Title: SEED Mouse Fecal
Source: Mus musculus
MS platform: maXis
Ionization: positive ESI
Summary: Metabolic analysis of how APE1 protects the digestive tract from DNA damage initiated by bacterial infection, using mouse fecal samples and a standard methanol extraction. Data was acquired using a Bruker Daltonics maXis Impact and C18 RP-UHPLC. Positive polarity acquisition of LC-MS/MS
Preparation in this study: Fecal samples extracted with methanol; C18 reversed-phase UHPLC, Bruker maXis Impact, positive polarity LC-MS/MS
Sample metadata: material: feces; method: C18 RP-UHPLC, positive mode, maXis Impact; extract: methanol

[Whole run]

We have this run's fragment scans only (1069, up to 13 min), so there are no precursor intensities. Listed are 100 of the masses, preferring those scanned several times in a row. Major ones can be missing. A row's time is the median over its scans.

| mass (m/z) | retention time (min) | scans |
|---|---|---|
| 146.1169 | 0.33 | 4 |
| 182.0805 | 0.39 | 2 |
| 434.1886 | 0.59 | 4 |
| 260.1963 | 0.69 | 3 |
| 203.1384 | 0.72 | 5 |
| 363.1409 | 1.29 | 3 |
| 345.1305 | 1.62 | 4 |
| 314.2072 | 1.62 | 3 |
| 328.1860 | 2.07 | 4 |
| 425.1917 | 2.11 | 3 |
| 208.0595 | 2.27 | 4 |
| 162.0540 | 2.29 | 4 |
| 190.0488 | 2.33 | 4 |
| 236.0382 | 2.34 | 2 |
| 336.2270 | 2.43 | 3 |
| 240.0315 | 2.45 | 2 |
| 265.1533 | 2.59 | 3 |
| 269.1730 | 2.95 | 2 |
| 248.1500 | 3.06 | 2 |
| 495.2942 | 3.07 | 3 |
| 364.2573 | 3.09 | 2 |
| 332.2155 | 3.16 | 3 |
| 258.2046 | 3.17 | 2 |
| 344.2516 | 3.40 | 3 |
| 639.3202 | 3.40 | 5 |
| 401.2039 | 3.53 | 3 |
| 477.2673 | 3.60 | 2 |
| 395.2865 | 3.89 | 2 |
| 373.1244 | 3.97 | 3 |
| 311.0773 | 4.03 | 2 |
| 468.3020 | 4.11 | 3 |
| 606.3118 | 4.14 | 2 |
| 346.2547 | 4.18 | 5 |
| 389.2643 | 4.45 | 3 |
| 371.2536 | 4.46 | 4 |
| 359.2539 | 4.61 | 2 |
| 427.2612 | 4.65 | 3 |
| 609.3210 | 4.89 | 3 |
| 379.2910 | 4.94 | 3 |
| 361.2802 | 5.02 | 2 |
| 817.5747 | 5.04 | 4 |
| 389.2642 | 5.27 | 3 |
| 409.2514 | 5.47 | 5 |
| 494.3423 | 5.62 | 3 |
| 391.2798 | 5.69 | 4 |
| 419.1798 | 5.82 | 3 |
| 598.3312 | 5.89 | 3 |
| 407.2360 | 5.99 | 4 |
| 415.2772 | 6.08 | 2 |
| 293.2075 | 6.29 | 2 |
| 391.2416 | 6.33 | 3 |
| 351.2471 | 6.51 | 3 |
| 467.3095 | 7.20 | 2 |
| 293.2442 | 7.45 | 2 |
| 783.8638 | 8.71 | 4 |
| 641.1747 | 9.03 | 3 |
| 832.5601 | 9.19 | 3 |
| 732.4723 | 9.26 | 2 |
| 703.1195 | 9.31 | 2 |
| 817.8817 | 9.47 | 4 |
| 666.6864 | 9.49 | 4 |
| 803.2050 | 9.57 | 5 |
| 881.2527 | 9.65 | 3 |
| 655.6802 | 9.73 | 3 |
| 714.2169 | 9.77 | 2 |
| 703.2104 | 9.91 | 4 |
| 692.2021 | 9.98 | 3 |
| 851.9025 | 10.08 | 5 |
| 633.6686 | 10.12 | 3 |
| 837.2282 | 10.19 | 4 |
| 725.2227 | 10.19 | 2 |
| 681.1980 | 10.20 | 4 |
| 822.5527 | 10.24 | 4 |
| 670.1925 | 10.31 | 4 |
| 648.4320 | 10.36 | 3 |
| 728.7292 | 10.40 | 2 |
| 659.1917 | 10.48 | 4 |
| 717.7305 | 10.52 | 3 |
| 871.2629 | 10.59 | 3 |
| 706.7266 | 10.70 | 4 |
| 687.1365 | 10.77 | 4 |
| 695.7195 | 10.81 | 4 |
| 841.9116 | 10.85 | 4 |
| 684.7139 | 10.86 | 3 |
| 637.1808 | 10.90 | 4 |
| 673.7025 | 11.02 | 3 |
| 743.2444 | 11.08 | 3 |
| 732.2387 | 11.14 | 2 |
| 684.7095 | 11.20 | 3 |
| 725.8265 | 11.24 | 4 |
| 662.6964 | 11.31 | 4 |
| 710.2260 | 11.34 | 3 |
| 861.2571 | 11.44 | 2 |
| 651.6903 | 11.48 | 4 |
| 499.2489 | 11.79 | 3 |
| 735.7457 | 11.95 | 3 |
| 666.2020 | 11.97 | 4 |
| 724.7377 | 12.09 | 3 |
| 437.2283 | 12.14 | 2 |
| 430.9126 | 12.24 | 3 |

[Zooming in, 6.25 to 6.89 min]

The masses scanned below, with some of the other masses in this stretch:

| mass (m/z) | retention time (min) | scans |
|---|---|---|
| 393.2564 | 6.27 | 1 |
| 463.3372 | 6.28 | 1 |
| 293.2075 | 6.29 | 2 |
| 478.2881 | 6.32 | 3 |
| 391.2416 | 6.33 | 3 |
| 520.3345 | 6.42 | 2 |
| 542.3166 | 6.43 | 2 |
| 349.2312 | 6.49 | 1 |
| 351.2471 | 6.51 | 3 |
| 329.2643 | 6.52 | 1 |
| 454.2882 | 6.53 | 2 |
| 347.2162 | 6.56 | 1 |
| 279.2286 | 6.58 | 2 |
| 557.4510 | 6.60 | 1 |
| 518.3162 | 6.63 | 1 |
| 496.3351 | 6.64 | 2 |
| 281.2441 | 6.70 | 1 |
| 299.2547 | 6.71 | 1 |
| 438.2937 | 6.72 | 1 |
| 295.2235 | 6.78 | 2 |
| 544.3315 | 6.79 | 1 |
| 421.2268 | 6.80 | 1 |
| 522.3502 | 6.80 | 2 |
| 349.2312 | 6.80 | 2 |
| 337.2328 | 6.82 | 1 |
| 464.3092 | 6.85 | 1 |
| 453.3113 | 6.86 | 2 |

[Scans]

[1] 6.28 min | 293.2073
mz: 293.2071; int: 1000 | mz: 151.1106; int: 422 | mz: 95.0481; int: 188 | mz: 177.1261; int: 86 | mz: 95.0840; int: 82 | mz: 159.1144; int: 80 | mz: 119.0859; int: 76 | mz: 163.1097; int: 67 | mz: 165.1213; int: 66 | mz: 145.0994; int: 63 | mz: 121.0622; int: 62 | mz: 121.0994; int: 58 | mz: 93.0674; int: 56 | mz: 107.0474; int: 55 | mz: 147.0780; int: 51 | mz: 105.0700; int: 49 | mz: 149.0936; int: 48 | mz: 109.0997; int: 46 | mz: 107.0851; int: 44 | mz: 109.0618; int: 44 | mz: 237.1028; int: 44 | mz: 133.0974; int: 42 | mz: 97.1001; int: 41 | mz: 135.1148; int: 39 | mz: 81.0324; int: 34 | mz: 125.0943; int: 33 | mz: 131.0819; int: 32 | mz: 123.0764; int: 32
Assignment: Composition C18H29O3+; not identified further. (p = 1.00).
Annotated peaks:
m/z 81.0324 C5H5O+
m/z 95.0481 C6H7O+ loss of C12H22O2
m/z 95.0840 C7H11+ loss of C11H18O3
m/z 97.1001 C7H13+ loss of C11H16O3
m/z 105.0700 C8H9+ loss of C10H20O3
m/z 107.0474 C7H7O+ loss of C11H22O2
m/z 107.0851 C8H11+ loss of C10H18O3
m/z 109.0997 C8H13+ loss of C10H16O3
m/z 119.0859 C9H11+ loss of C9H18O3
m/z 121.0994 C9H13+ loss of C9H16O3
m/z 125.0943 C8H13O+ loss of C10H16O2
m/z 135.1148 C10H15+ loss of C8H14O3
m/z 145.0994 C11H13+ loss of C7H16O3
m/z 147.0780 C10H11O+ loss of C8H18O2
m/z 149.0936 C10H13O+ loss of C8H16O2
m/z 151.1106 C10H15O+ loss of C8H14O2
m/z 159.1144 C12H15+ loss of C6H14O3
m/z 163.1097 C11H15O+ loss of C7H14O2
m/z 177.1261 C12H17O+ loss of C6H12O2
m/z 293.2071 precursor

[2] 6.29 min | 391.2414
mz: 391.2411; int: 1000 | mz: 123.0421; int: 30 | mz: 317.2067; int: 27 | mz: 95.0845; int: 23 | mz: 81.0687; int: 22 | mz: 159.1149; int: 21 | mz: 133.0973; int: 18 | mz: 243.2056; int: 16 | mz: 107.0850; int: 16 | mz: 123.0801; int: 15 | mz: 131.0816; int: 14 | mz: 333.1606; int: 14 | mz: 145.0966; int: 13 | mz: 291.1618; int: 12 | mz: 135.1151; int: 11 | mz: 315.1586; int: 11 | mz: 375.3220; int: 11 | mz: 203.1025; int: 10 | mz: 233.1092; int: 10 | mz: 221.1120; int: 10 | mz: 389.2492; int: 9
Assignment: Best ion formula, uncertain: C21H36NaO5+. This scan alone may not settle the call. (p = 0.70).
Annotated peaks:
m/z 95.0845 C7H11+
m/z 107.0850 C8H11+
m/z 123.0801 C8H11O+
m/z 203.1025 C11H16NaO2+ loss of C10H20O3
m/z 221.1120 C11H18NaO3+ loss of C10H18O2
m/z 391.2411 precursor

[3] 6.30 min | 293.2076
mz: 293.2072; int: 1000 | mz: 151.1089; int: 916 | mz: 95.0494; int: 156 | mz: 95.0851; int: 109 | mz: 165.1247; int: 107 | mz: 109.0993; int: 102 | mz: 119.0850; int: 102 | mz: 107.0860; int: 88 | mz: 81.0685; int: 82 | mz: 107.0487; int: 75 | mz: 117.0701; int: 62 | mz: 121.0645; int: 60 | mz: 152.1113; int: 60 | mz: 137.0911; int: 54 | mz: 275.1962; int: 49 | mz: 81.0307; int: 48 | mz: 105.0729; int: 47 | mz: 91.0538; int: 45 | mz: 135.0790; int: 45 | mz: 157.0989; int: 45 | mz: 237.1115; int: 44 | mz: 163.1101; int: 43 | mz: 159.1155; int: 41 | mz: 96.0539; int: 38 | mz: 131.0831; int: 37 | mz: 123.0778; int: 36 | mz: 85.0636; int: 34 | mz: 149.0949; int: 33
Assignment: Composition C18H29O3+; not identified further.

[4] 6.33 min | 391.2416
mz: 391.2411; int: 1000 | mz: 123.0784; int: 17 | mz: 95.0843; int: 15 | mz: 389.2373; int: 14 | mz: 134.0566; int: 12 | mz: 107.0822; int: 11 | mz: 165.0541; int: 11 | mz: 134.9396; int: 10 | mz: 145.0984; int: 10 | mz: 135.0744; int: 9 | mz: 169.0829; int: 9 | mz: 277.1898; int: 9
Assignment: Best ion formula, uncertain: C21H36NaO5+. This scan alone may not settle the call. (p = 0.75).
Annotated peaks:
m/z 95.0843 C7H11+
m/z 165.0541 C9H9O3+
m/z 169.0829 C7H14NaO3+
Ranked candidates for C21H36O5 [M+Na]+:
Beta-Cortol, CC12CCC(O)CC1CCC1C2C(O)CC2(C)C1CCC2(O)C(O)CO (0.10)
COC(=O)C=C(C)CCC1(O)C(C)CCC2C(C)(C)C(O)C(O)CC21C (0.03)
not listed (0.87)

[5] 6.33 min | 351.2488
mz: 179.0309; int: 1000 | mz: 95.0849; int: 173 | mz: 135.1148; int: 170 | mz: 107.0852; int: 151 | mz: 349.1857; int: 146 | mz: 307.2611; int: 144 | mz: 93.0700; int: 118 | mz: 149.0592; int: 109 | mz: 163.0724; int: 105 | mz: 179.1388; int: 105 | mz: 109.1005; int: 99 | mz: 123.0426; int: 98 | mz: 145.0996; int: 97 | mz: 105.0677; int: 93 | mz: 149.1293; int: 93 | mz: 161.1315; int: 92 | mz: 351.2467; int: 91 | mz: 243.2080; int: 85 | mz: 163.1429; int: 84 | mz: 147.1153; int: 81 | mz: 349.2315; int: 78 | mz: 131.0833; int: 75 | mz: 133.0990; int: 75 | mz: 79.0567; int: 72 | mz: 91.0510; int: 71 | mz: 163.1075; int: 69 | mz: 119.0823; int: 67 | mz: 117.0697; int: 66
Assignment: Best ion formula, uncertain: C21H35O4+. This scan alone may not settle the call. Some main peaks are unassigned, so the spectrum may be mixed.

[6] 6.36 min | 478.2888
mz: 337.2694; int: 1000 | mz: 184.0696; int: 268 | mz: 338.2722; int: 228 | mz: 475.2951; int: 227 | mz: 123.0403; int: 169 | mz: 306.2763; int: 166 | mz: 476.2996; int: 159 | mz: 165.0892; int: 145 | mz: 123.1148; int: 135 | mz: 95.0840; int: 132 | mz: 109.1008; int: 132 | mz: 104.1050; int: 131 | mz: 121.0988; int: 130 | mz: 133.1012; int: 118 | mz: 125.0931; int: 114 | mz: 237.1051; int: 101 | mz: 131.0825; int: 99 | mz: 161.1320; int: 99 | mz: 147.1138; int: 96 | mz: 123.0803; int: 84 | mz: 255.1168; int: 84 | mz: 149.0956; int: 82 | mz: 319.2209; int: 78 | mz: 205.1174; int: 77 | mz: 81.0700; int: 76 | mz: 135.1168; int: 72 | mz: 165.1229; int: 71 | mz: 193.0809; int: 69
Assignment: Best ion formula, uncertain: C23H45NO7P+. (p = 0.59).
Annotated peaks:
m/z 81.0700 C6H9+
m/z 95.0840 C7H11+
m/z 104.1050 C5H14NO+
m/z 109.1008 C8H13+
m/z 121.0988 C9H13+
m/z 123.0803 C8H11O+
m/z 123.1148 C9H15+
m/z 133.1012 C10H13+
m/z 135.1168 C10H15+
m/z 149.0956 C10H13O+
m/z 161.1320 C12H17+
m/z 165.0892 C10H13O2+
m/z 306.2763 C20H36NO+ loss of C3H9O6P
m/z 337.2694 C21H37O3+ loss of C2H8NO4P

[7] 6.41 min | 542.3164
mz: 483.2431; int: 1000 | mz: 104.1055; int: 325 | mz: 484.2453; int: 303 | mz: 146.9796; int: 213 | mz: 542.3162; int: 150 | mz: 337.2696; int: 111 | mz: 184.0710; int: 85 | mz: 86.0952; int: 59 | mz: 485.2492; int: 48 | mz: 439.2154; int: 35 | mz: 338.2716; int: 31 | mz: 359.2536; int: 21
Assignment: Ion C26H50NNaO7P+, likely [M+Na]+ of C26H50NO7P; structure open. (p = 0.99). Class: Glycerophospholipids.
Annotated peaks:
m/z 86.0952 C5H12N+
m/z 104.1055 C5H14NO+
m/z 146.9796 C2H5NaO4P+
m/z 483.2431 C23H41NaO7P+ loss of C3H9N
m/z 542.3162 precursor

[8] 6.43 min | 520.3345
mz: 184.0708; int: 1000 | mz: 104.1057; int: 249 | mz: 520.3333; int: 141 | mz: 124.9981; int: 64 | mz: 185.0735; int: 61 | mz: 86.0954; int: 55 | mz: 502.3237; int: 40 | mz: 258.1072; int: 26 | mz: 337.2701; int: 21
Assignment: Elutes with scan 7, and the two masses fit one molecule, C26H50NO7P, as [M+Na]+ there and [M+H]+ here. A weak lead: LPC 18:2, C26H50NO7P, [M+H]+. (p = 0.67).
Annotated peaks:
m/z 86.0954 C5H12N+
m/z 104.1057 C5H14NO+
m/z 124.9981 C2H6O4P+
m/z 184.0708 C5H15NO4P+
m/z 502.3237 C26H49NO6P+ loss of H2O
m/z 520.3333 precursor

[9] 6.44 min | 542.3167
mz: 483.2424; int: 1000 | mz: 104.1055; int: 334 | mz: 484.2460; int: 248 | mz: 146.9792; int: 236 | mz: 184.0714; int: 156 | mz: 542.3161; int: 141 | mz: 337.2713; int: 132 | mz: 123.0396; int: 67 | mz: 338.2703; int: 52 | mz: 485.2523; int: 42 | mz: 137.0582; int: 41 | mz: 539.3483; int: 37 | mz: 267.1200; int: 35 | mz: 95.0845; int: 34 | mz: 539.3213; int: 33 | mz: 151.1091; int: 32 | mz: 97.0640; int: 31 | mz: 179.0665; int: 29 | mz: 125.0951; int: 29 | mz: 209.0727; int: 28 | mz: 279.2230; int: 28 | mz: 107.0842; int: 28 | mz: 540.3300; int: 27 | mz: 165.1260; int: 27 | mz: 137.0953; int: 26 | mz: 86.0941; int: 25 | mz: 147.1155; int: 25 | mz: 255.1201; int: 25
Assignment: Elutes with scan 8, and together they fit one molecule, C26H50NO7P, as [M+H]+ there and [M+Na]+ here. That would make the ion C26H50NNaO7P+.
Annotated peaks:
m/z 104.1055 C5H14NO+
m/z 123.0396 C5H8NaO2+
m/z 483.2424 C23H41NaO7P+ loss of C3H9N
m/z 542.3161 precursor

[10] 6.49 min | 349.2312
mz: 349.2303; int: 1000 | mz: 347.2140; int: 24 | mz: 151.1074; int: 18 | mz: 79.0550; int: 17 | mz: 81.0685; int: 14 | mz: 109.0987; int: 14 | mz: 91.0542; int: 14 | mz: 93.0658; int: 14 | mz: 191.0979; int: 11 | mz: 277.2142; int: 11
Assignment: Ion C19H34NaO4+, likely [M+Na]+ of C19H34O4; structure open. Another ion of the same compound would help confirm this. (p = 0.72).
Annotated peaks:
m/z 79.0550 C6H7+
m/z 91.0542 C7H7+
m/z 151.1074 C8H16NaO+ loss of C11H18O3
m/z 349.2303 precursor

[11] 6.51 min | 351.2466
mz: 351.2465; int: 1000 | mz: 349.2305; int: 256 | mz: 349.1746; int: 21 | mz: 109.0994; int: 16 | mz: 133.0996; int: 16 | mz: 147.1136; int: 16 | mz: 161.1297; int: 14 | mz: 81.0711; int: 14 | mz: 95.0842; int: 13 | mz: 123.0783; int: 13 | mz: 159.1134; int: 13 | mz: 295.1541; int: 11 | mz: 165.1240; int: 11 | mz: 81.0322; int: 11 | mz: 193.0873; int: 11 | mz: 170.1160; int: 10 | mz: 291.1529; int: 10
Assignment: Best ion formula, uncertain: C19H36NaO4+. This scan alone may not settle the call.

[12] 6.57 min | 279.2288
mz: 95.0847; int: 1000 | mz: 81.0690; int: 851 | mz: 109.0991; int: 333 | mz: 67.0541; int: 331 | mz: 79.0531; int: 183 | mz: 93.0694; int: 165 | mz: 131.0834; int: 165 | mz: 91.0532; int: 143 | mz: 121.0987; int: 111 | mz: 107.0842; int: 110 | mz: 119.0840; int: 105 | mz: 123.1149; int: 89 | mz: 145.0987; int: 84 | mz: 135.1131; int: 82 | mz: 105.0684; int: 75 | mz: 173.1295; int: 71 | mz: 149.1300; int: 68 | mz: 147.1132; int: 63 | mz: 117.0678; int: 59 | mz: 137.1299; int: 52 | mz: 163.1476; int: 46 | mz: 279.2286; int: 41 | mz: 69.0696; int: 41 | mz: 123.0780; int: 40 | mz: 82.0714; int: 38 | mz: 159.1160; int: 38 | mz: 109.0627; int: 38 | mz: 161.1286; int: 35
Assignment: Best ion formula, uncertain: C18H31O2+. This scan alone may not settle the call. (p = 0.76).
Annotated peaks:
m/z 67.0541 C5H7+
m/z 69.0696 C5H9+
m/z 79.0531 C6H7+
m/z 81.0690 C6H9+ loss of C12H22O2
m/z 91.0532 C7H7+ loss of C11H24O2
m/z 93.0694 C7H9+ loss of C11H22O2
m/z 95.0847 C7H11+ loss of C11H20O2
m/z 105.0684 C8H9+ loss of C10H22O2
m/z 107.0842 C8H11+ loss of C10H20O2
m/z 109.0991 C8H13+ loss of C10H18O2
m/z 117.0678 C9H9+
m/z 119.0840 C9H11+ loss of C9H20O2
m/z 121.0987 C9H13+ loss of C9H18O2
m/z 123.1149 C9H15+ loss of C9H16O2
m/z 131.0834 C10H11+
m/z 137.1299 C10H17+ loss of C8H14O2
m/z 145.0987 C11H13+
m/z 149.1300 C11H17+ loss of C7H14O2
m/z 163.1476 C12H19+ loss of C6H12O2
m/z 279.2286 precursor

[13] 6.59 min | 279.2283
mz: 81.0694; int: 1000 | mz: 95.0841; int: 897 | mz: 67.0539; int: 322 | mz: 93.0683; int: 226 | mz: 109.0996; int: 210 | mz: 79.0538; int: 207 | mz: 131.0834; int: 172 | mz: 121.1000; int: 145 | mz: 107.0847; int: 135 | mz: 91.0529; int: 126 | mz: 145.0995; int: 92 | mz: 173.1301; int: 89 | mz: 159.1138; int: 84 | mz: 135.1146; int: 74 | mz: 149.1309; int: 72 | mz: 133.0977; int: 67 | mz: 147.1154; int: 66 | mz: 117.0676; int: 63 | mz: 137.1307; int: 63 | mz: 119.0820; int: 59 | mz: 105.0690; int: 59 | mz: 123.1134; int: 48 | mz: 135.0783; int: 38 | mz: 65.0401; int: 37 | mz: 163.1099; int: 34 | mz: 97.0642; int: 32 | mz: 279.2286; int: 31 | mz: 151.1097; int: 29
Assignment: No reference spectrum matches. Candidate ion formulas, none certain: C13H31N2O4+ 0.22.

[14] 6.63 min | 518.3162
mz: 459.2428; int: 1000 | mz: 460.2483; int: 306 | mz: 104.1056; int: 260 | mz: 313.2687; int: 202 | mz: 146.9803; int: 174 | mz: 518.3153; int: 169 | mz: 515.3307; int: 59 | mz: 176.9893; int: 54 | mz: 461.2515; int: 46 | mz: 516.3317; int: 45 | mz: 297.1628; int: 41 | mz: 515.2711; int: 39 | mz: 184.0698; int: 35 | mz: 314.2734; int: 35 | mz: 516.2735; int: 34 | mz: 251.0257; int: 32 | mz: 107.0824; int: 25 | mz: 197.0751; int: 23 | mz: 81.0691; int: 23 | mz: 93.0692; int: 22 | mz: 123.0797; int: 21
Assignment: [M+Na]+ of LPC 16:0, C24H50NO7P. (p = 0.94).
Annotated peaks:
m/z 104.1056 C5H14NO+
m/z 146.9803 C2H5NaO4P+
m/z 313.2687 C19H37O3+
m/z 459.2428 C21H41NaO7P+ loss of C3H9N
m/z 518.3153 precursor

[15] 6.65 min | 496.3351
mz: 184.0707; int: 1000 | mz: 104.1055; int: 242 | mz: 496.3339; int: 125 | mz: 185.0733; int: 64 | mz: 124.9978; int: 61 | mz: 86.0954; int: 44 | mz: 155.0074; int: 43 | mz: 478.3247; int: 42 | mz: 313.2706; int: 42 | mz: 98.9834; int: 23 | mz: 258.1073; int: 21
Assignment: Appears at about the same time as scan 14, and the two masses fit one molecule, C24H50NO7P, as [M+Na]+ there and [M+H]+ here. LPC 16:0, C24H50NO7P, [M+H]+ (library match). Branching and the place of the chain on the backbone are not determined.
Annotated peaks:
m/z 86.0954 C5H12N+
m/z 104.1055 C5H14NO+
m/z 124.9978 C2H6O4P+
m/z 184.0707 C5H15NO4P+
m/z 258.1073 C8H21NO6P+
m/z 313.2706 C19H37O3+ loss of C5H14NO4P
m/z 478.3247 C24H49NO6P+ loss of H2O
m/z 496.3339 precursor

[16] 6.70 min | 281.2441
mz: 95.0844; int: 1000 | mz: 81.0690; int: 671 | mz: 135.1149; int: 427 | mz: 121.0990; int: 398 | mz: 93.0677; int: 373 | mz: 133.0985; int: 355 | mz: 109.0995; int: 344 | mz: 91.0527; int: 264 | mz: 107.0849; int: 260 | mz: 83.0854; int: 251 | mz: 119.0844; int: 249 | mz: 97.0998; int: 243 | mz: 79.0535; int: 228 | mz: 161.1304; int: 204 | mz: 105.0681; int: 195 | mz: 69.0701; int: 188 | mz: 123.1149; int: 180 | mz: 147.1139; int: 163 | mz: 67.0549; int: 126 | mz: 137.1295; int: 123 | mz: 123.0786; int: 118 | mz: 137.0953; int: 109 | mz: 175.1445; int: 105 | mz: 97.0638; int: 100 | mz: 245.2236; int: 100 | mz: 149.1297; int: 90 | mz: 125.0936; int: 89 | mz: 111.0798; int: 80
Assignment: Composition C18H33O2+; not identified further. (p = 1.00). Class: Fatty Acyls.
Annotated peaks:
m/z 67.0549 C5H7+
m/z 69.0701 C5H9+
m/z 79.0535 C6H7+
m/z 81.0690 C6H9+
m/z 83.0854 C6H11+ loss of C12H22O2
m/z 91.0527 C7H7+
m/z 93.0677 C7H9+ loss of C11H24O2
m/z 95.0844 C7H11+ loss of C11H22O2
m/z 97.0638 C6H9O+ loss of C12H24O
m/z 97.0998 C7H13+ loss of C11H20O2
m/z 105.0681 C8H9+
m/z 107.0849 C8H11+ loss of C10H22O2
m/z 109.0995 C8H13+ loss of C10H20O2
m/z 111.0798 C7H11O+ loss of C11H22O
m/z 119.0844 C9H11+
m/z 121.0990 C9H13+ loss of C9H20O2
m/z 123.0786 C8H11O+ loss of C10H22O
m/z 123.1149 C9H15+ loss of C9H18O2
m/z 125.0936 C8H13O+ loss of C10H20O
m/z 135.1149 C10H15+ loss of C8H18O2
m/z 137.0953 C9H13O+ loss of C9H20O
m/z 149.1297 C11H17+ loss of C7H16O2
m/z 245.2236 C18H29+ loss of 2 H2O

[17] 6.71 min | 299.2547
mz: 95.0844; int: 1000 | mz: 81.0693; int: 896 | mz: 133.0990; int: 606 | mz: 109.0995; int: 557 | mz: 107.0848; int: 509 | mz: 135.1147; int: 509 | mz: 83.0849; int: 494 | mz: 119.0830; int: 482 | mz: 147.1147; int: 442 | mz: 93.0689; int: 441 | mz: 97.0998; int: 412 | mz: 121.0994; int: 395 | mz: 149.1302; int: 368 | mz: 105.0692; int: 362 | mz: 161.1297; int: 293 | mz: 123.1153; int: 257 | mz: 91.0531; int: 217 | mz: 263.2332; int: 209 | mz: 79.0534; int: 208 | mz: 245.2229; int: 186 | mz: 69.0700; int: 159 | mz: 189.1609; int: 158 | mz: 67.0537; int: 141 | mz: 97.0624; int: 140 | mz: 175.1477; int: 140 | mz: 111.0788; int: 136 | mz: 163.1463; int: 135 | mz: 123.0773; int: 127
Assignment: A weak lead: FA 18:1;O, C18H34O3, [M+H]+. (p = 0.51).
Annotated peaks:
m/z 67.0537 C5H7+
m/z 69.0700 C5H9+
m/z 79.0534 C6H7+
m/z 81.0693 C6H9+
m/z 83.0849 C6H11+
m/z 91.0531 C7H7+
m/z 93.0689 C7H9+
m/z 95.0844 C7H11+
m/z 97.0624 C6H9O+
m/z 97.0998 C7H13+
m/z 105.0692 C8H9+
m/z 107.0848 C8H11+
m/z 109.0995 C8H13+ loss of C10H22O3
m/z 111.0788 C7H11O+ loss of C11H24O2
m/z 119.0830 C9H11+
m/z 121.0994 C9H13+
m/z 123.1153 C9H15+ loss of C9H20O3
m/z 133.0990 C10H13+
m/z 135.1147 C10H15+
m/z 147.1147 C11H15+
m/z 149.1302 C11H17+
m/z 161.1297 C12H17+
m/z 163.1463 C12H19+
m/z 245.2229 C18H29+ loss of 3 H2O
m/z 263.2332 C18H31O+ loss of 2 H2O

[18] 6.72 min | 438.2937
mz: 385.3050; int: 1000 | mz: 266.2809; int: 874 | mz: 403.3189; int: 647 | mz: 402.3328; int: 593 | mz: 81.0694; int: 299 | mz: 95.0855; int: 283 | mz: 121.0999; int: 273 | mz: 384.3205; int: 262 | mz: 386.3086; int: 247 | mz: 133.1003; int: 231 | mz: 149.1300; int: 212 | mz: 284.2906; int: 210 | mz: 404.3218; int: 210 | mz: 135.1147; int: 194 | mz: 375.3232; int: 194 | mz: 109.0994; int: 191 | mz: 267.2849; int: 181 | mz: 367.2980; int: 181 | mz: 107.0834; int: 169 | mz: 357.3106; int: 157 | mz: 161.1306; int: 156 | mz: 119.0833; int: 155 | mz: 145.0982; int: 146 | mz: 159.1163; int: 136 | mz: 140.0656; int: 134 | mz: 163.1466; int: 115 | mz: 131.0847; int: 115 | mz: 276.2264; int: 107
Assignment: Best ion formula, uncertain: C21H45NO6P+.

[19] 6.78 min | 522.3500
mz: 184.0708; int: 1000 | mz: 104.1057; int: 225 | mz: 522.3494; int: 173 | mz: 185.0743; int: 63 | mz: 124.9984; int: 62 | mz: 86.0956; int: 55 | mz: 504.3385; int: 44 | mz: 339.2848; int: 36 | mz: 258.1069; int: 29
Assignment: Composition C26H53NO7P+; not identified further. (p = 1.00).
Annotated peaks:
m/z 86.0956 C5H12N+
m/z 104.1057 C5H14NO+
m/z 124.9984 C2H6O4P+
m/z 184.0708 C5H15NO4P+
m/z 504.3385 C26H51NO6P+ loss of H2O
m/z 522.3494 precursor

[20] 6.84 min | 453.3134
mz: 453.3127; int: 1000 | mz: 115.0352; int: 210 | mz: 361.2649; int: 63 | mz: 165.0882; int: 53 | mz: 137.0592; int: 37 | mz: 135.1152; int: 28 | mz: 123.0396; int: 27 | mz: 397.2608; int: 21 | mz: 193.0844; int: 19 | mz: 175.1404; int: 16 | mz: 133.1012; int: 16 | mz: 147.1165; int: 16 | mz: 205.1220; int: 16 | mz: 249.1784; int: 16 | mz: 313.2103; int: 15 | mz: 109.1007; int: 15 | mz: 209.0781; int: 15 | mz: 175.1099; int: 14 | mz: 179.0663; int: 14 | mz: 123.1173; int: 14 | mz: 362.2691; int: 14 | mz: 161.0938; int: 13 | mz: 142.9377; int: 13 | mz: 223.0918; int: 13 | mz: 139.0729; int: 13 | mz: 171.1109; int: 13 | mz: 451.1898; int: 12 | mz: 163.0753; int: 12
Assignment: Best ion formula, uncertain: C24H46NaO6+. This scan alone may not settle the call. (p = 0.73).
Annotated peaks:
m/z 109.1007 C8H13+
m/z 115.0352 C3H8NaO3+
m/z 123.0396 C5H8NaO2+
m/z 123.1173 C9H15+
m/z 133.1012 C10H13+
m/z 137.0592 C8H9O2+
m/z 147.1165 C11H15+
m/z 163.0753 C10H11O2+
m/z 179.0663 C8H12NaO3+
m/z 205.1220 C13H17O2+
m/z 223.0918 C10H16NaO4+
m/z 249.1784 C14H26NaO2+
m/z 453.3127 precursor
Ranked candidates for C24H46O6 [M+Na]+:
Sorbitan stearate, CCCCCCCCCCCCCCCCCC(=O)OCC(O)C1OCC(O)C1O (0.18)
not listed (0.82)

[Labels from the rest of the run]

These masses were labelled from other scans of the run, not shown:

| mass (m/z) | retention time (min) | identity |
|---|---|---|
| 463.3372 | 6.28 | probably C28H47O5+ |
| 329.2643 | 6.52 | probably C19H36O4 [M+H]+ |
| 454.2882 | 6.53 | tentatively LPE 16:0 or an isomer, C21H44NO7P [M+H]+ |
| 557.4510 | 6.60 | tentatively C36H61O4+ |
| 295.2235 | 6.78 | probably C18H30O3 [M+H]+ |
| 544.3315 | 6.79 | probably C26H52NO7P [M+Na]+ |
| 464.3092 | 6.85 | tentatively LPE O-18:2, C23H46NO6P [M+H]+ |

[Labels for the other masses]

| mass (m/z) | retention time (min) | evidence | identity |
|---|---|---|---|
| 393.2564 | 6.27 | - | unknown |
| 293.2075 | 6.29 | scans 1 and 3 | C18H29O3+ |
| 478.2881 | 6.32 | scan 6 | tentatively C23H45NO7P+ |
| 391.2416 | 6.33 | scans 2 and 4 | tentatively C21H36NaO5+ |
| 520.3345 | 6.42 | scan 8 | tentatively LPC 18:2, C26H50NO7P [M+H]+ |
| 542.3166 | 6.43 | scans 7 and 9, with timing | probably [M+Na]+ of the molecule that gives 520.3345 (tentatively LPC 18:2) |
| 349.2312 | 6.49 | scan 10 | probably C19H34O4 [M+Na]+ |
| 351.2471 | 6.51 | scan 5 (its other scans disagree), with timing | tentatively C21H35O4+ (the spectrum may be mixed), though it may just be [M+Na]+ of the molecule that gives 329.2643 (C19H36O4) |
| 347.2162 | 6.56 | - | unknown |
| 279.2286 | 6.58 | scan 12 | tentatively C18H31O2+ |
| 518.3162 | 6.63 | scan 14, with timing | probably [M+Na]+ of the molecule that gives 496.3351 (putatively LPC 16:0) |
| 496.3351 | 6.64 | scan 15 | putatively LPC 16:0, C24H50NO7P [M+H]+ |
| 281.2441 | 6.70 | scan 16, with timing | probably [M+H-H2O]+ of the molecule that gives 299.2547 (tentatively FA 18:1;O) |
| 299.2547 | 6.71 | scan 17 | tentatively FA 18:1;O, C18H34O3 [M+H]+ |
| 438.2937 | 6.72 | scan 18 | tentatively C21H45NO6P+ |
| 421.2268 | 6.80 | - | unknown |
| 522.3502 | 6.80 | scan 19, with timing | probably [M+H]+ of the molecule that gives 544.3315 (C26H52NO7P) |
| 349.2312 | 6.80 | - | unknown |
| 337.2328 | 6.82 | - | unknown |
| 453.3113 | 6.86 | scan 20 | tentatively C24H46NaO6+ |

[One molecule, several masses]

- At 6.42 min, 2 masses probably come from one molecule, tentatively LPC 18:2 (C26H50NO7P): 520.3345 [M+H]+ and 542.3166 [M+Na]+.
- At 6.64 min, 2 masses probably come from one molecule, putatively LPC 16:0 (C24H50NO7P): 496.3351 [M+H]+ and 518.3162 [M+Na]+.
- At 6.71 min, 2 masses probably come from one molecule, tentatively FA 18:1;O (C18H34O3): 299.2547 [M+H]+ and 281.2441 [M+H-H2O]+.
- At 6.79 min, 2 masses probably come from one molecule, C26H52NO7P: 544.3315 [M+Na]+ and 522.3502 [M+H]+.